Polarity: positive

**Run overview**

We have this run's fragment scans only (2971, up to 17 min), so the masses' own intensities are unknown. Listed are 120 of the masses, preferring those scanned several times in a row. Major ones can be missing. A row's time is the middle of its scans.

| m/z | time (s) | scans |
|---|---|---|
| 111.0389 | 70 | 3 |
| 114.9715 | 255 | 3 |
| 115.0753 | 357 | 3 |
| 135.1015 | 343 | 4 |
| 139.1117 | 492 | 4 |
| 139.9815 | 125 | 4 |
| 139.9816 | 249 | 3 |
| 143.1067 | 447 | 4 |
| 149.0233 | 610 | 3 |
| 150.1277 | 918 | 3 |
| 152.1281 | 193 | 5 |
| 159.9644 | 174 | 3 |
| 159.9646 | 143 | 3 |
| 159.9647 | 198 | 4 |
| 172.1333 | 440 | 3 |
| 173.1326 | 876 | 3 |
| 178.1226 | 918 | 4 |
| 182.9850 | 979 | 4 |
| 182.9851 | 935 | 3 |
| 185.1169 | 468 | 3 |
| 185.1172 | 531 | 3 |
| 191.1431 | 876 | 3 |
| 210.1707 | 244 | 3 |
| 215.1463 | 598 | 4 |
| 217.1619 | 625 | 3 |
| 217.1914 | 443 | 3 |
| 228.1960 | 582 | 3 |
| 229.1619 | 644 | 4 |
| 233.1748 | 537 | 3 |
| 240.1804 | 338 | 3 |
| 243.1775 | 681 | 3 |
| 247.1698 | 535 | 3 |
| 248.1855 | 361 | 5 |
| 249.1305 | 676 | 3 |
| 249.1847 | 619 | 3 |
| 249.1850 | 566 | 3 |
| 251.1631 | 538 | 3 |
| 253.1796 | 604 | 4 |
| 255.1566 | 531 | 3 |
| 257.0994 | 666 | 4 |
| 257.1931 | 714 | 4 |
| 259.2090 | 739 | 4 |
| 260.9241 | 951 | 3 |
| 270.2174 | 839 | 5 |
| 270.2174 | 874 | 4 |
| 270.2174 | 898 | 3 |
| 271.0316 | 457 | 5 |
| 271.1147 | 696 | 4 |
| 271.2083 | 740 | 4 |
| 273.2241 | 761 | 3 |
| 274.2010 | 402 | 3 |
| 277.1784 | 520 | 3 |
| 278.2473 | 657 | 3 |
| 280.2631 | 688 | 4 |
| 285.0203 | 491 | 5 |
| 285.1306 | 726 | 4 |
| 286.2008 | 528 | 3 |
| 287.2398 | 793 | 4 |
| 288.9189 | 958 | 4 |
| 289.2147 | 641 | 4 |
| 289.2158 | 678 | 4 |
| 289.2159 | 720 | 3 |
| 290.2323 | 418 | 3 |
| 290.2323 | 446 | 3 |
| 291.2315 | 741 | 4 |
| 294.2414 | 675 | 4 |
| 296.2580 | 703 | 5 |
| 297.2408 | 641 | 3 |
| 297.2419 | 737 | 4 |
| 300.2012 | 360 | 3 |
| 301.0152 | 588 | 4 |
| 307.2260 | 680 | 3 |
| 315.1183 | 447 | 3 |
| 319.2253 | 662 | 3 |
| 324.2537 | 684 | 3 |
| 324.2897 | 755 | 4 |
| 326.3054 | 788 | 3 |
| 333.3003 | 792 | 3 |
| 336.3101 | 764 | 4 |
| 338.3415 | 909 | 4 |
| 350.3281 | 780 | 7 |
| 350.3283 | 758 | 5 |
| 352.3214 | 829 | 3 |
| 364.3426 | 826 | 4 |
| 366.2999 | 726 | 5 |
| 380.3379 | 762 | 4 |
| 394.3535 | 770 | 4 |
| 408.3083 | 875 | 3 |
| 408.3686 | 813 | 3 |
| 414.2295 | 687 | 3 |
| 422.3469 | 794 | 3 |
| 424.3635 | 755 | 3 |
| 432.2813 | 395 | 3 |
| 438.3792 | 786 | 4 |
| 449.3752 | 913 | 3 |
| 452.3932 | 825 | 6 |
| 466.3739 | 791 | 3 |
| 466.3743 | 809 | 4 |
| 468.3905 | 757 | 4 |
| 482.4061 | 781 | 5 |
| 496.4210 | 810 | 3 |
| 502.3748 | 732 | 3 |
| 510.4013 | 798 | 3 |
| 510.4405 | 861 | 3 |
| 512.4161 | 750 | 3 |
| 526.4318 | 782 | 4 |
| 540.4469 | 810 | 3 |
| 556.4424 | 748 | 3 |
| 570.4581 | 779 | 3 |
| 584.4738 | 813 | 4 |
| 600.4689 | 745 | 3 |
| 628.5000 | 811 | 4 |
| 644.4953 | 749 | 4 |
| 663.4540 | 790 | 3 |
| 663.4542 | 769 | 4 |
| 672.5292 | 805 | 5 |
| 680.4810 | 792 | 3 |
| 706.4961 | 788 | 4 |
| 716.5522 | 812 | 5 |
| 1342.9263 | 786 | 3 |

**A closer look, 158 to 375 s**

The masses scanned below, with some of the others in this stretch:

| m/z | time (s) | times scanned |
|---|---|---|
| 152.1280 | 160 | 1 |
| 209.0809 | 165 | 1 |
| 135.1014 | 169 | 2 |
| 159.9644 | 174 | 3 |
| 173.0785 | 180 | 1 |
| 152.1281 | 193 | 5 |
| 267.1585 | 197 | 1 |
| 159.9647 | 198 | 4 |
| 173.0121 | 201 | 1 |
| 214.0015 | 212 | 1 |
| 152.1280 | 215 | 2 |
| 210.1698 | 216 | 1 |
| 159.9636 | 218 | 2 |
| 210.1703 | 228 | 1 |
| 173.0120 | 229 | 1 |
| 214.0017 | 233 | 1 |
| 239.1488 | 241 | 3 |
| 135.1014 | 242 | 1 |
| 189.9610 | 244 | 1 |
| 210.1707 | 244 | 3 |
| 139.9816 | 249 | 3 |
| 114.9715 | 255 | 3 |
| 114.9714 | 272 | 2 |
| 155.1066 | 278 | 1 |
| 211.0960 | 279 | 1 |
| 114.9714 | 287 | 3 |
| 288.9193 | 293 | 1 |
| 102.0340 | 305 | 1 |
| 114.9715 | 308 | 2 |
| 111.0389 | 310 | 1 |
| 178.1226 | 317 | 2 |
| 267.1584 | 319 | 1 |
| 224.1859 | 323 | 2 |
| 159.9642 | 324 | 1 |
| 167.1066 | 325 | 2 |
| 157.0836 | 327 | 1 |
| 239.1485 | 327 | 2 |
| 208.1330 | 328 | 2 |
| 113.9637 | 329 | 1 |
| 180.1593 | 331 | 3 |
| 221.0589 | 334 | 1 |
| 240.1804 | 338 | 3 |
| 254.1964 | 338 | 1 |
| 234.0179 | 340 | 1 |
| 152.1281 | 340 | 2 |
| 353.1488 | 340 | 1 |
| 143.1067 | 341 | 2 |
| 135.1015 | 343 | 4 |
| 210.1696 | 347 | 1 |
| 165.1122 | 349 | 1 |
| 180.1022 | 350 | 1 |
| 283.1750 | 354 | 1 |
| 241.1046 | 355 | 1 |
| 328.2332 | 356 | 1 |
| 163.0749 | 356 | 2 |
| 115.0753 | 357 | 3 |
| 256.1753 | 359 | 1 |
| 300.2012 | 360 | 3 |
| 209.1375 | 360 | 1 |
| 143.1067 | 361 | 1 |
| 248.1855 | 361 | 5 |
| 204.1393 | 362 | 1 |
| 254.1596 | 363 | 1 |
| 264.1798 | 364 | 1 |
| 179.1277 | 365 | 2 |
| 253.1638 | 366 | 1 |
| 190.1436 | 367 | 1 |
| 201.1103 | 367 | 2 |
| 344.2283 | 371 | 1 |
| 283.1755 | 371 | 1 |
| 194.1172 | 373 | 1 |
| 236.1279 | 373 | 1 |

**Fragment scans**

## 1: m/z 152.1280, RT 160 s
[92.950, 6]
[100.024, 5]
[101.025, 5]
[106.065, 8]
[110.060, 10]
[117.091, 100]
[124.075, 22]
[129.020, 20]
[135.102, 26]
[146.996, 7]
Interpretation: Likely formula C6H14O3 ([M+NH4]+, ion C6H18NO3+).
Ranked candidates for C6H14O3 [M+NH4]+:
Trimethylolpropane, CCC(CO)(CO)CO 0.19
1,1'-oxydi-2-propanol, CC(O)COCC(C)O 0.13
3-(3-hydroxypropoxy)propan-1-ol, OCCCOCCCO 0.03
something else 0.65

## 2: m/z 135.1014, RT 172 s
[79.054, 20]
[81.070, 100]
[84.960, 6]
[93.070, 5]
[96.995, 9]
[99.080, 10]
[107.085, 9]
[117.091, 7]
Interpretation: Likely formula C6H14O3 ([M+H]+, ion C6H15O3+).
Ranked candidates for C6H14O3 [M+H]+:
1,2,6-Hexanetriol, OCCCCC(O)CO 0.35
3-methylpentane-1,2,4-triol, CC(O)C(C)C(O)CO 0.05
hexane-1,2,4-triol, CCC(O)CC(O)CO 0.05
Trimethylolpropane, CCC(CO)(CO)CO 0.05
something else 0.50

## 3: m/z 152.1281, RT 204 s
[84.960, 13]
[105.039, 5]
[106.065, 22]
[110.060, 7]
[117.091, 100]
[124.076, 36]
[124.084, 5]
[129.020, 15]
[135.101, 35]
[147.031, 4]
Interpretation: Likely formula C6H14O3 ([M+NH4]+, ion C6H18NO3+).
Ranked candidates for C6H14O3 [M+NH4]+:
Trimethylolpropane, CCC(CO)(CO)CO 0.19
1,1'-oxydi-2-propanol, CC(O)COCC(C)O 0.13
3-(3-hydroxypropoxy)propan-1-ol, OCCCOCCCO 0.03
something else 0.65

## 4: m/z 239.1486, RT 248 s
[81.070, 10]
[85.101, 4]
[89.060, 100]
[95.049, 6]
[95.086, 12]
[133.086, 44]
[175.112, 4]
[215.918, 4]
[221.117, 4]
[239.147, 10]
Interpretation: The ion is C10H23O6+. Likely class: Organooxygen compounds. May be an in-source fragment.

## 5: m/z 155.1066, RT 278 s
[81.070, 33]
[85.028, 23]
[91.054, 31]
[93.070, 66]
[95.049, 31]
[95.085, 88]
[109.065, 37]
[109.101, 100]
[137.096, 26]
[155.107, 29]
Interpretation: Likely formula C9H14O2 ([M+H]+, ion C9H15O2+).
Ranked candidates for C9H14O2 [M+H]+:
5-pent-1-enyloxolan-2-one, CCCC=CC1CCC(=O)O1 0.07
5-(3-methylbut-1-enyl)oxolan-2-one, CC(C)C=CC1CCC(=O)O1 0.04
something else 0.89

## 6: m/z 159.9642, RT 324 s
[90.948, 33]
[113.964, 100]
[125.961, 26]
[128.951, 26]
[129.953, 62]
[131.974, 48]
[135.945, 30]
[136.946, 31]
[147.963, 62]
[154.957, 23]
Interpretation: Likely inorganic or metal-containing ion.

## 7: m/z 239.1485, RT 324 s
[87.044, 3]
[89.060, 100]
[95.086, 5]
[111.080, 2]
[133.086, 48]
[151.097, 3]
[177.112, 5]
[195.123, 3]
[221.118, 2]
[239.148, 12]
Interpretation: The ion is C10H23O6+. Likely class: Organooxygen compounds. May be an in-source fragment.

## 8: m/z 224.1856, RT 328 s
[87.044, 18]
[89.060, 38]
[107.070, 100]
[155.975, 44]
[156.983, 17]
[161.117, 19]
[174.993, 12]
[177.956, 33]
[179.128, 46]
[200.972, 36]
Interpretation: Precursor loses C2H7N to 179.128. Tentative composition C10H26NO4+.

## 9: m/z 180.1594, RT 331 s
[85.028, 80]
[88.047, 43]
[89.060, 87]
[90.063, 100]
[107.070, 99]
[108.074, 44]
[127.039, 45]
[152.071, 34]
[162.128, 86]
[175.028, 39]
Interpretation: By mass alone: 107.070 C4H11O3+.

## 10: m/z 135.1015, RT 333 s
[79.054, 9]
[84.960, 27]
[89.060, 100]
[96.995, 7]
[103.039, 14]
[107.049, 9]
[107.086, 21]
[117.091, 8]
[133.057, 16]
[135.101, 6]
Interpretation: Likely formula C6H14O3 ([M+H]+, ion C6H15O3+). Likely class: Organooxygen compounds.
Ranked candidates for C6H14O3 [M+H]+:
2-(2-Ethoxyethoxy)ethanol, CCOCCOCCO 0.44
something else 0.56

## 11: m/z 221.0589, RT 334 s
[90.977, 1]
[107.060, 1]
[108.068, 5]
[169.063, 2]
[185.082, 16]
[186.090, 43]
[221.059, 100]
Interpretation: Likely formula C10H9ClN4 ([M+H]+, ion C10H10ClN4+).
Ranked candidates for C10H9ClN4 [M+H]+:
4-N-(6-chloropyridazin-3-yl)benzene-1,4-diamine, Nc1ccc(Nc2ccc(Cl)nn2)cc1 0.15
4-N-(5-chloropyrimidin-2-yl)benzene-1,4-diamine, Nc1ccc(Nc2ncc(Cl)cn2)cc1 0.04
Nc1ccc(Nc2nccc(Cl)n2)cc1 (in silico) 0.03
something else 0.78

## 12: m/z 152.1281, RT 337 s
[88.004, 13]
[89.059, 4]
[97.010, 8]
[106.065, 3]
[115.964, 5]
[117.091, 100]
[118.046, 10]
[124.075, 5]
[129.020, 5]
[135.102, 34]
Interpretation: Appears at about the same time as scan 10, and together they fit one molecule, C6H14O3, as [M+H]+ there and [M+NH4]+ here. That would make the ion C6H18NO3+.
Ranked candidates for C6H14O3 [M+NH4]+:
Trimethylolpropane, CCC(CO)(CO)CO 0.13
1,1'-oxydi-2-propanol, CC(O)COCC(C)O 0.13
3-(3-hydroxypropoxy)propan-1-ol, OCCCOCCCO 0.03
something else 0.71

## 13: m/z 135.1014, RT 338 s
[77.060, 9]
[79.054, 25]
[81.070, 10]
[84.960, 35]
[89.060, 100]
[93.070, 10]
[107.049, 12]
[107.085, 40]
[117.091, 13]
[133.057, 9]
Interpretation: Likely formula C6H14O3 ([M+H]+, ion C6H15O3+). Likely class: Organooxygen compounds.
Ranked candidates for C6H14O3 [M+H]+:
2-(2-Ethoxyethoxy)ethanol, CCOCCOCCO 0.44
something else 0.56

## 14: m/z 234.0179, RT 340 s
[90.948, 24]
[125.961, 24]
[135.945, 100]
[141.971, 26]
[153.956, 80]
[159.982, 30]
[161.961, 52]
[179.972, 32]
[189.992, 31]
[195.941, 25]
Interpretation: Likely inorganic or metal-containing ion.

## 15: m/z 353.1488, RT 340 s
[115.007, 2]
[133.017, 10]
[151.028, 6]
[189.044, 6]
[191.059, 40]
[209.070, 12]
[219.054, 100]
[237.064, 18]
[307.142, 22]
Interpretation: Ranked ion formulas (unconfirmed): C12H25N4O6S+, score 0.27.

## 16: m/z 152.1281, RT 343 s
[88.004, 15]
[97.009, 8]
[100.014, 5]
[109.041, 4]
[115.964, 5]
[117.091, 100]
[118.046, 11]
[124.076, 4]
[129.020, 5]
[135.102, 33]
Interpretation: Elutes with scan 10, and the two masses fit one molecule, C6H14O3, as [M+H]+ there and [M+NH4]+ here. The ion is then C6H18NO3+.
Ranked candidates for C6H14O3 [M+NH4]+:
Trimethylolpropane, CCC(CO)(CO)CO 0.13
1,1'-oxydi-2-propanol, CC(O)COCC(C)O 0.13
3-(3-hydroxypropoxy)propan-1-ol, OCCCOCCCO 0.03
something else 0.71

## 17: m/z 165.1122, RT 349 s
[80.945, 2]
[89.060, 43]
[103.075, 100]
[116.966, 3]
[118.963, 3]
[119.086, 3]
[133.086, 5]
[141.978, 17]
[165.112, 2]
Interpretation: Likely Triethylene glycol monomethyl ether, COCCOCCOCCO (C7H16O4, [M+H]+). Likely class: Organooxygen compounds.
Ranked candidates for C7H16O4 [M+H]+:
Triethylene glycol monomethyl ether, COCCOCCOCCO 0.73
1-[1-(1-methoxyethoxy)ethoxy]ethanol, COC(C)OC(C)OC(C)O 0.04
something else 0.23

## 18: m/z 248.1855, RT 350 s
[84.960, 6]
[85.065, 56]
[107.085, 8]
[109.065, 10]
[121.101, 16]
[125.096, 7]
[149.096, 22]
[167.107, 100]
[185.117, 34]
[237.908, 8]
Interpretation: The ion is C12H26NO4+.

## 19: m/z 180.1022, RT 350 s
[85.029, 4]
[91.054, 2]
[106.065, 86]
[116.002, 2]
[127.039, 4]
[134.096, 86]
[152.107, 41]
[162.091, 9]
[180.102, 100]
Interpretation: Precursor loses H2O to 162.091, CO to 152.107, CH2O2 to 134.096. [M+H]+ of C10H13NO2; best candidate, uncertain: fusaric acid, CCCCc1ccc(C(=O)O)nc1.
Ranked candidates for C10H13NO2 [M+H]+:
fusaric acid, CCCCc1ccc(C(=O)O)nc1 0.52
something else 0.48

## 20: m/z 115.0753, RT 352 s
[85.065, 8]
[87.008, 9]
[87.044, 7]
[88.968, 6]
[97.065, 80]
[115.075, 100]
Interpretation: Likely formula C6H10O2 ([M+H]+, ion C6H11O2+).
Ranked candidates for C6H10O2 [M+H]+:
3-hexenoic acid, CCC=CCC(=O)O 0.07
Adipaldehyde, O=CCCCCC=O 0.06
4-methyl-2-oxopentanal, CC(C)CC(=O)C=O 0.05
2,3-hexanedione, CCCC(=O)C(C)=O 0.05
Hexane-2,5-dione, CC(=O)CCC(C)=O 0.04
something else 0.73

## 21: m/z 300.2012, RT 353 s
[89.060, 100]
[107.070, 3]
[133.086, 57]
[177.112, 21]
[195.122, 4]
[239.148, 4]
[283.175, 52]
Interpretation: C12H26O7, seen as [M+NH4]+; assigned to Hexaethylene glycol, OCCOCCOCCOCCOCCOCCO. Likely class: Organooxygen compounds.
Ranked candidates for C12H26O7 [M+NH4]+:
Hexaethylene glycol, OCCOCCOCCOCCOCCOCCO 0.95
something else 0.05

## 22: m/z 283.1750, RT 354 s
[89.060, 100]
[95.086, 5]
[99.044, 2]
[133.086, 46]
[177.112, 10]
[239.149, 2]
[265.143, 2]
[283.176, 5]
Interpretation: [M+H]+, C12H26O7, C(COCCOCCO)OCCOCCOCCO, Hexaethylene glycol [level 2]. (Organooxygen compounds)

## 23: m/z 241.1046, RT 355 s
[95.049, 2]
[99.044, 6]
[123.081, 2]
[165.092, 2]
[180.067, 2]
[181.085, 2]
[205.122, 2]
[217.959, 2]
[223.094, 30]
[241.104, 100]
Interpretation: Likely formula C10H18O5 ([M+Na]+, ion C10H18NaO5+).

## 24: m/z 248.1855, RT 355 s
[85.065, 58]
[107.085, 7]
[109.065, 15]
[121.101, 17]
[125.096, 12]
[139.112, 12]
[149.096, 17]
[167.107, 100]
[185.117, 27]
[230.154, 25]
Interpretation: Likely formula C12H22O4 ([M+NH4]+, ion C12H26NO4+).

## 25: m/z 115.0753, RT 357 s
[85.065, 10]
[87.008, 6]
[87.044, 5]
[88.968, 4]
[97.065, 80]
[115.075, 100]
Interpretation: Likely formula C6H10O2 ([M+H]+, ion C6H11O2+).
Ranked candidates for C6H10O2 [M+H]+:
Caprolactone, O=C1CCCCCO1 0.17
3-hexenoic acid, CCC=CCC(=O)O 0.07
Cyclopentanecarboxylic acid, O=C(O)C1CCCC1 0.04
5-Hexanolide, CC1CCCC(=O)O1 0.04
something else 0.68

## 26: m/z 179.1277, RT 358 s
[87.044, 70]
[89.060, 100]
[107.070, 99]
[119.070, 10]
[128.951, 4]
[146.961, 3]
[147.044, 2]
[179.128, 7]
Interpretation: Likely formula C8H18O4 ([M+H]+, ion C8H19O4+).
Ranked candidates for C8H18O4 [M+H]+:
4-[2-(2-hydroxyethoxy)ethoxy]butan-2-ol, CC(O)CCOCCOCCO 0.28
something else 0.72

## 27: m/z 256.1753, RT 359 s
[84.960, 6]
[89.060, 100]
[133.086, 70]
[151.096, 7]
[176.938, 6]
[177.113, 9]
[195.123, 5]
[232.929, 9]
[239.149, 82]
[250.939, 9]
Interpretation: C10H22O6, seen as [M+NH4]+; assigned to pentaethylene glycol, OCCOCCOCCOCCOCCO.
Ranked candidates for C10H22O6 [M+NH4]+:
pentaethylene glycol, OCCOCCOCCOCCOCCO 0.90
something else 0.10

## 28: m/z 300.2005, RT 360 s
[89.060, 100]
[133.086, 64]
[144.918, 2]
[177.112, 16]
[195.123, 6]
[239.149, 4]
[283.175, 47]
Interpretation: C12H26O7, seen as [M+NH4]+; assigned to Hexaethylene glycol, OCCOCCOCCOCCOCCOCCO. Likely class: Organooxygen compounds.
Ranked candidates for C12H26O7 [M+NH4]+:
Hexaethylene glycol, OCCOCCOCCOCCOCCOCCO 0.95
something else 0.05

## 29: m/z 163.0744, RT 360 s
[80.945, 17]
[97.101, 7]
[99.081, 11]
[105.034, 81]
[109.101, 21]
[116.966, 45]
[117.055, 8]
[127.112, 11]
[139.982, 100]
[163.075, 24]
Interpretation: Tentative composition C10H11O2+. A better scan would help confirm this. Much of the strong signal is not assigned to this ion.

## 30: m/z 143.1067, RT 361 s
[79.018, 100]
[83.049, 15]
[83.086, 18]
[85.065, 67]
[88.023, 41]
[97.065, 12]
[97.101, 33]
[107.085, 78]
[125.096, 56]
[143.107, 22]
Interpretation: Precursor loses H2O to 125.096, 2 H2O to 107.085, CH2O2 to 97.101, C2H4O2 to 83.086. Likely formula C8H14O2 ([M+H]+, ion C8H15O2+).
Ranked candidates for C8H14O2 [M+H]+:
octane-2,7-dione, CC(=O)CCCCC(C)=O 0.05
3-methylheptane-2,6-dione, CC(=O)CCC(C)C(C)=O 0.04
2-methyl-6-oxoheptanal, CC(=O)CCCC(C)C=O 0.03
something else 0.88

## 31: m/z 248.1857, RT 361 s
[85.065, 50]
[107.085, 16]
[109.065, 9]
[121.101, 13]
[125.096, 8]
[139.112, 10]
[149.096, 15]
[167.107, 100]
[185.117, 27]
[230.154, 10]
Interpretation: Likely formula C12H22O4 ([M+NH4]+, ion C12H26NO4+).

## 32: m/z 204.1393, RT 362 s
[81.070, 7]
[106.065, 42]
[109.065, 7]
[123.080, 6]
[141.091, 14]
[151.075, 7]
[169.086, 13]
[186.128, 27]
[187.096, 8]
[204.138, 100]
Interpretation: Tentative composition C13H18NO+. This spectrum alone may not be enough to confirm it.

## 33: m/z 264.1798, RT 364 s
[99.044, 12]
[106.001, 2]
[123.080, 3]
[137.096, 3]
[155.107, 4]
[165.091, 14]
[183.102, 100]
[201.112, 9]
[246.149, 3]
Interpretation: Tentative composition C12H26NO5+.

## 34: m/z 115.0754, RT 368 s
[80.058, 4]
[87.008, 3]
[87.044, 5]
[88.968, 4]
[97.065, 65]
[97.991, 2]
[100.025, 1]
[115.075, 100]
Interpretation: Likely formula C6H10O2 ([M+H]+, ion C6H11O2+).
Ranked candidates for C6H10O2 [M+H]+:
3-hexenoic acid, CCC=CCC(=O)O 0.19
5-Hexanolide, CC1CCCC(=O)O1 0.06
Hexane-2,5-dione, CC(=O)CCC(C)=O 0.06
4-Methyl-2-pentenoic acid, CC(C)C=CC(=O)O 0.05
Cyclopentanecarboxylic acid, O=C(O)C1CCCC1 0.04
something else 0.60

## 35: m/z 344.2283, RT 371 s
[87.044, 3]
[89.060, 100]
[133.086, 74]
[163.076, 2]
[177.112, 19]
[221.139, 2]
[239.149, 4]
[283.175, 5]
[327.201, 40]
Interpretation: C14H30O8, seen as [M+NH4]+; assigned to heptaethylene glycol, OCCOCCOCCOCCOCCOCCOCCO. Likely class: Organooxygen compounds.
Ranked candidates for C14H30O8 [M+NH4]+:
heptaethylene glycol, OCCOCCOCCOCCOCCOCCOCCO 0.96
something else 0.04

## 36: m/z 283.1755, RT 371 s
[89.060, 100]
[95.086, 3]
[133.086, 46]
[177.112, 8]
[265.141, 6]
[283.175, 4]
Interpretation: Hexaethylene glycol, C12H26O7, [M+H]+, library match (level 2). SMILES OCCOCCOCCOCCOCCOCCO

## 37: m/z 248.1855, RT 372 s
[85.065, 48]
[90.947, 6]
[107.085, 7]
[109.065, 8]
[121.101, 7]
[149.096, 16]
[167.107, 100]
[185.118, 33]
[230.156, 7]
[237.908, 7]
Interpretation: The ion is C12H26NO4+.

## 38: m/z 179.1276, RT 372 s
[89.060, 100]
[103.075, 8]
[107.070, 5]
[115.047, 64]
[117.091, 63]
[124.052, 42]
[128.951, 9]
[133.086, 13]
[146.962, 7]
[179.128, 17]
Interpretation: Precursor loses C2H6O to 133.086. Likely formula C8H18O4 ([M+H]+, ion C8H19O4+). This spectrum alone may not be enough to confirm it.
Ranked candidates for C8H18O4 [M+H]+:
2-[2-(2-Ethoxyethoxy)ethoxy]ethanol, CCOCCOCCOCCO 0.43
2-(2-(2-ethoxyethoxy)ethoxy)ethanol, COCCOCCOCCOC 0.07
something else 0.50

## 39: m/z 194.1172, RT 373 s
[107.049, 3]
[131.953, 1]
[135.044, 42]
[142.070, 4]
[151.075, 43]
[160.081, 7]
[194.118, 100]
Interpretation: The ion is C11H16NO2+.

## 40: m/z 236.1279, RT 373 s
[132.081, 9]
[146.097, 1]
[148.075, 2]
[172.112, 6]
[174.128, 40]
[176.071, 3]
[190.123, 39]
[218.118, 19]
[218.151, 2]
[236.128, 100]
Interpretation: Likely formula C13H17NO3 ([M+H]+, ion C13H18NO3+).

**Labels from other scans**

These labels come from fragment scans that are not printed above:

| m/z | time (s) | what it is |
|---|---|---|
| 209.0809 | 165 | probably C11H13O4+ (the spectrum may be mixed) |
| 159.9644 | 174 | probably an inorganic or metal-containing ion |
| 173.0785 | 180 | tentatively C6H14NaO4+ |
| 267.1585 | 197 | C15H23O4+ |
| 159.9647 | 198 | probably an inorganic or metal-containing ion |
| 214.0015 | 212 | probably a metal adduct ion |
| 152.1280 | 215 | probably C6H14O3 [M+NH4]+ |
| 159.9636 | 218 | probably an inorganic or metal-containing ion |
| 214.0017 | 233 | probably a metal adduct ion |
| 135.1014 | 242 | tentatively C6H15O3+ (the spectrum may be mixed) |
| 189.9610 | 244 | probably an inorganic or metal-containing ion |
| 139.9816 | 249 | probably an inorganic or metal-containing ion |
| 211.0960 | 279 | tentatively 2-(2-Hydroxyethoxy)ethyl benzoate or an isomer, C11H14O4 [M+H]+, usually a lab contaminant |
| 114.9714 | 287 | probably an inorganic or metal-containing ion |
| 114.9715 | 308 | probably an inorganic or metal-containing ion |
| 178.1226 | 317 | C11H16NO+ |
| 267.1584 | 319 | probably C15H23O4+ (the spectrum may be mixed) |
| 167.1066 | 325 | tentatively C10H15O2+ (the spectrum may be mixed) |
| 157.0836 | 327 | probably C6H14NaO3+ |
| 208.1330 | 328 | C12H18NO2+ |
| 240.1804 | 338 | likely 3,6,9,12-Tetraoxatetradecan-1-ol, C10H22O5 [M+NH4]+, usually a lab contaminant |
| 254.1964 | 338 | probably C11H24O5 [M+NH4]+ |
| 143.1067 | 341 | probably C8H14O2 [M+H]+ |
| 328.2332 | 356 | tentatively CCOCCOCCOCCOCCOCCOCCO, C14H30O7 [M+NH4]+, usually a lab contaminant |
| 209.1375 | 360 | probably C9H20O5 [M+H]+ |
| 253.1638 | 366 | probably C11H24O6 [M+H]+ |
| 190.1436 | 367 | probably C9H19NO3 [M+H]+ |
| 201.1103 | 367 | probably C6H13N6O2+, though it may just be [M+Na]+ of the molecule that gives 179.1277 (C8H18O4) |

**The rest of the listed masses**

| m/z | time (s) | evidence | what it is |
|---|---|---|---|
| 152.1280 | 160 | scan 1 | probably C6H14O3 [M+NH4]+ |
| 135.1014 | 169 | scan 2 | probably C6H14O3 [M+H]+ |
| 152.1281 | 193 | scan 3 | probably C6H14O3 [M+NH4]+ |
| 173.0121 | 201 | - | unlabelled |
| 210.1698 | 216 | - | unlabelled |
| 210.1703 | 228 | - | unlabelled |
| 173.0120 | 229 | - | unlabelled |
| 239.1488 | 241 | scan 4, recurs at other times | C10H23O6+ (perhaps background, or a peak's tail) |
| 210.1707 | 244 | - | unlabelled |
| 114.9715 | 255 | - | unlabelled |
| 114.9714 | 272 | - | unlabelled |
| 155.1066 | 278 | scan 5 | probably C9H14O2 [M+H]+ |
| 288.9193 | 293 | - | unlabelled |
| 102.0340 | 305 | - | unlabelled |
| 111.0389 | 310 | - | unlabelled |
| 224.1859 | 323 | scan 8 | tentatively C10H26NO4+ |
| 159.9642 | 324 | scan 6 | probably an inorganic or metal-containing ion |
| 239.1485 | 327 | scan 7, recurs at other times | C10H23O6+ (perhaps background, or a peak's tail) |
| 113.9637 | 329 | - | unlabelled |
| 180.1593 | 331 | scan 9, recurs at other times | unlabelled (perhaps background, or a peak's tail) |
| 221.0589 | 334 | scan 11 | probably C10H9ClN4 [M+H]+ |
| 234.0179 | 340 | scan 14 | probably an inorganic or metal-containing ion |
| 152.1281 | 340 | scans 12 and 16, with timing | probably [M+NH4]+ of the molecule that gives 135.1015 (C6H14O3) |
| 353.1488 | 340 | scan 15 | unlabelled |
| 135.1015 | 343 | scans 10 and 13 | probably C6H14O3 [M+H]+ |
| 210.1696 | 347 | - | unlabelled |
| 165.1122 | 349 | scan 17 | likely Triethylene glycol monomethyl ether, C7H16O4 [M+H]+, usually a lab contaminant |
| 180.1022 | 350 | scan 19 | tentatively fusaric acid, C10H13NO2 [M+H]+ |
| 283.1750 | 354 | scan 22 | putatively Hexaethylene glycol, C12H26O7 [M+H]+, usually a lab contaminant |
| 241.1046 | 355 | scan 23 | probably C10H18O5 [M+Na]+ |
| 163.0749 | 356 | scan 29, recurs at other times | tentatively C10H11O2+ (the spectrum may be mixed) (perhaps background, or a peak's tail) |
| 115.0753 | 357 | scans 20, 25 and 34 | probably C6H10O2 [M+H]+ |
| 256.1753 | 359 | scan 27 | pentaethylene glycol, C10H22O6 [M+NH4]+, usually a lab contaminant |
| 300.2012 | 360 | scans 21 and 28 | Hexaethylene glycol, C12H26O7 [M+NH4]+, usually a lab contaminant |
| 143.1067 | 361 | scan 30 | probably C8H14O2 [M+H]+ |
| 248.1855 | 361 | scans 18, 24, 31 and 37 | probably C12H22O4 [M+NH4]+ |
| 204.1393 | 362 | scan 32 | tentatively C13H18NO+ |
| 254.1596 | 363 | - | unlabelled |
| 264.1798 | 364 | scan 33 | tentatively C12H26NO5+ |
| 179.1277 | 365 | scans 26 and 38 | probably C8H18O4 [M+H]+ |
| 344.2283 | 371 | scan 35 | heptaethylene glycol, C14H30O8 [M+NH4]+, usually a lab contaminant |
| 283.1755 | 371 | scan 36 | putatively Hexaethylene glycol, C12H26O7 [M+H]+, usually a lab contaminant |
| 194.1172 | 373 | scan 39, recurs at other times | C11H16NO2+ (perhaps background, or a peak's tail) |
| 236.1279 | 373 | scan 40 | probably C13H17NO3 [M+H]+ |

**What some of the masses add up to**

- At 343 s, 2 masses probably come from one molecule, C6H14O3: 135.1015 [M+H]+ and 152.1281 [M+NH4]+.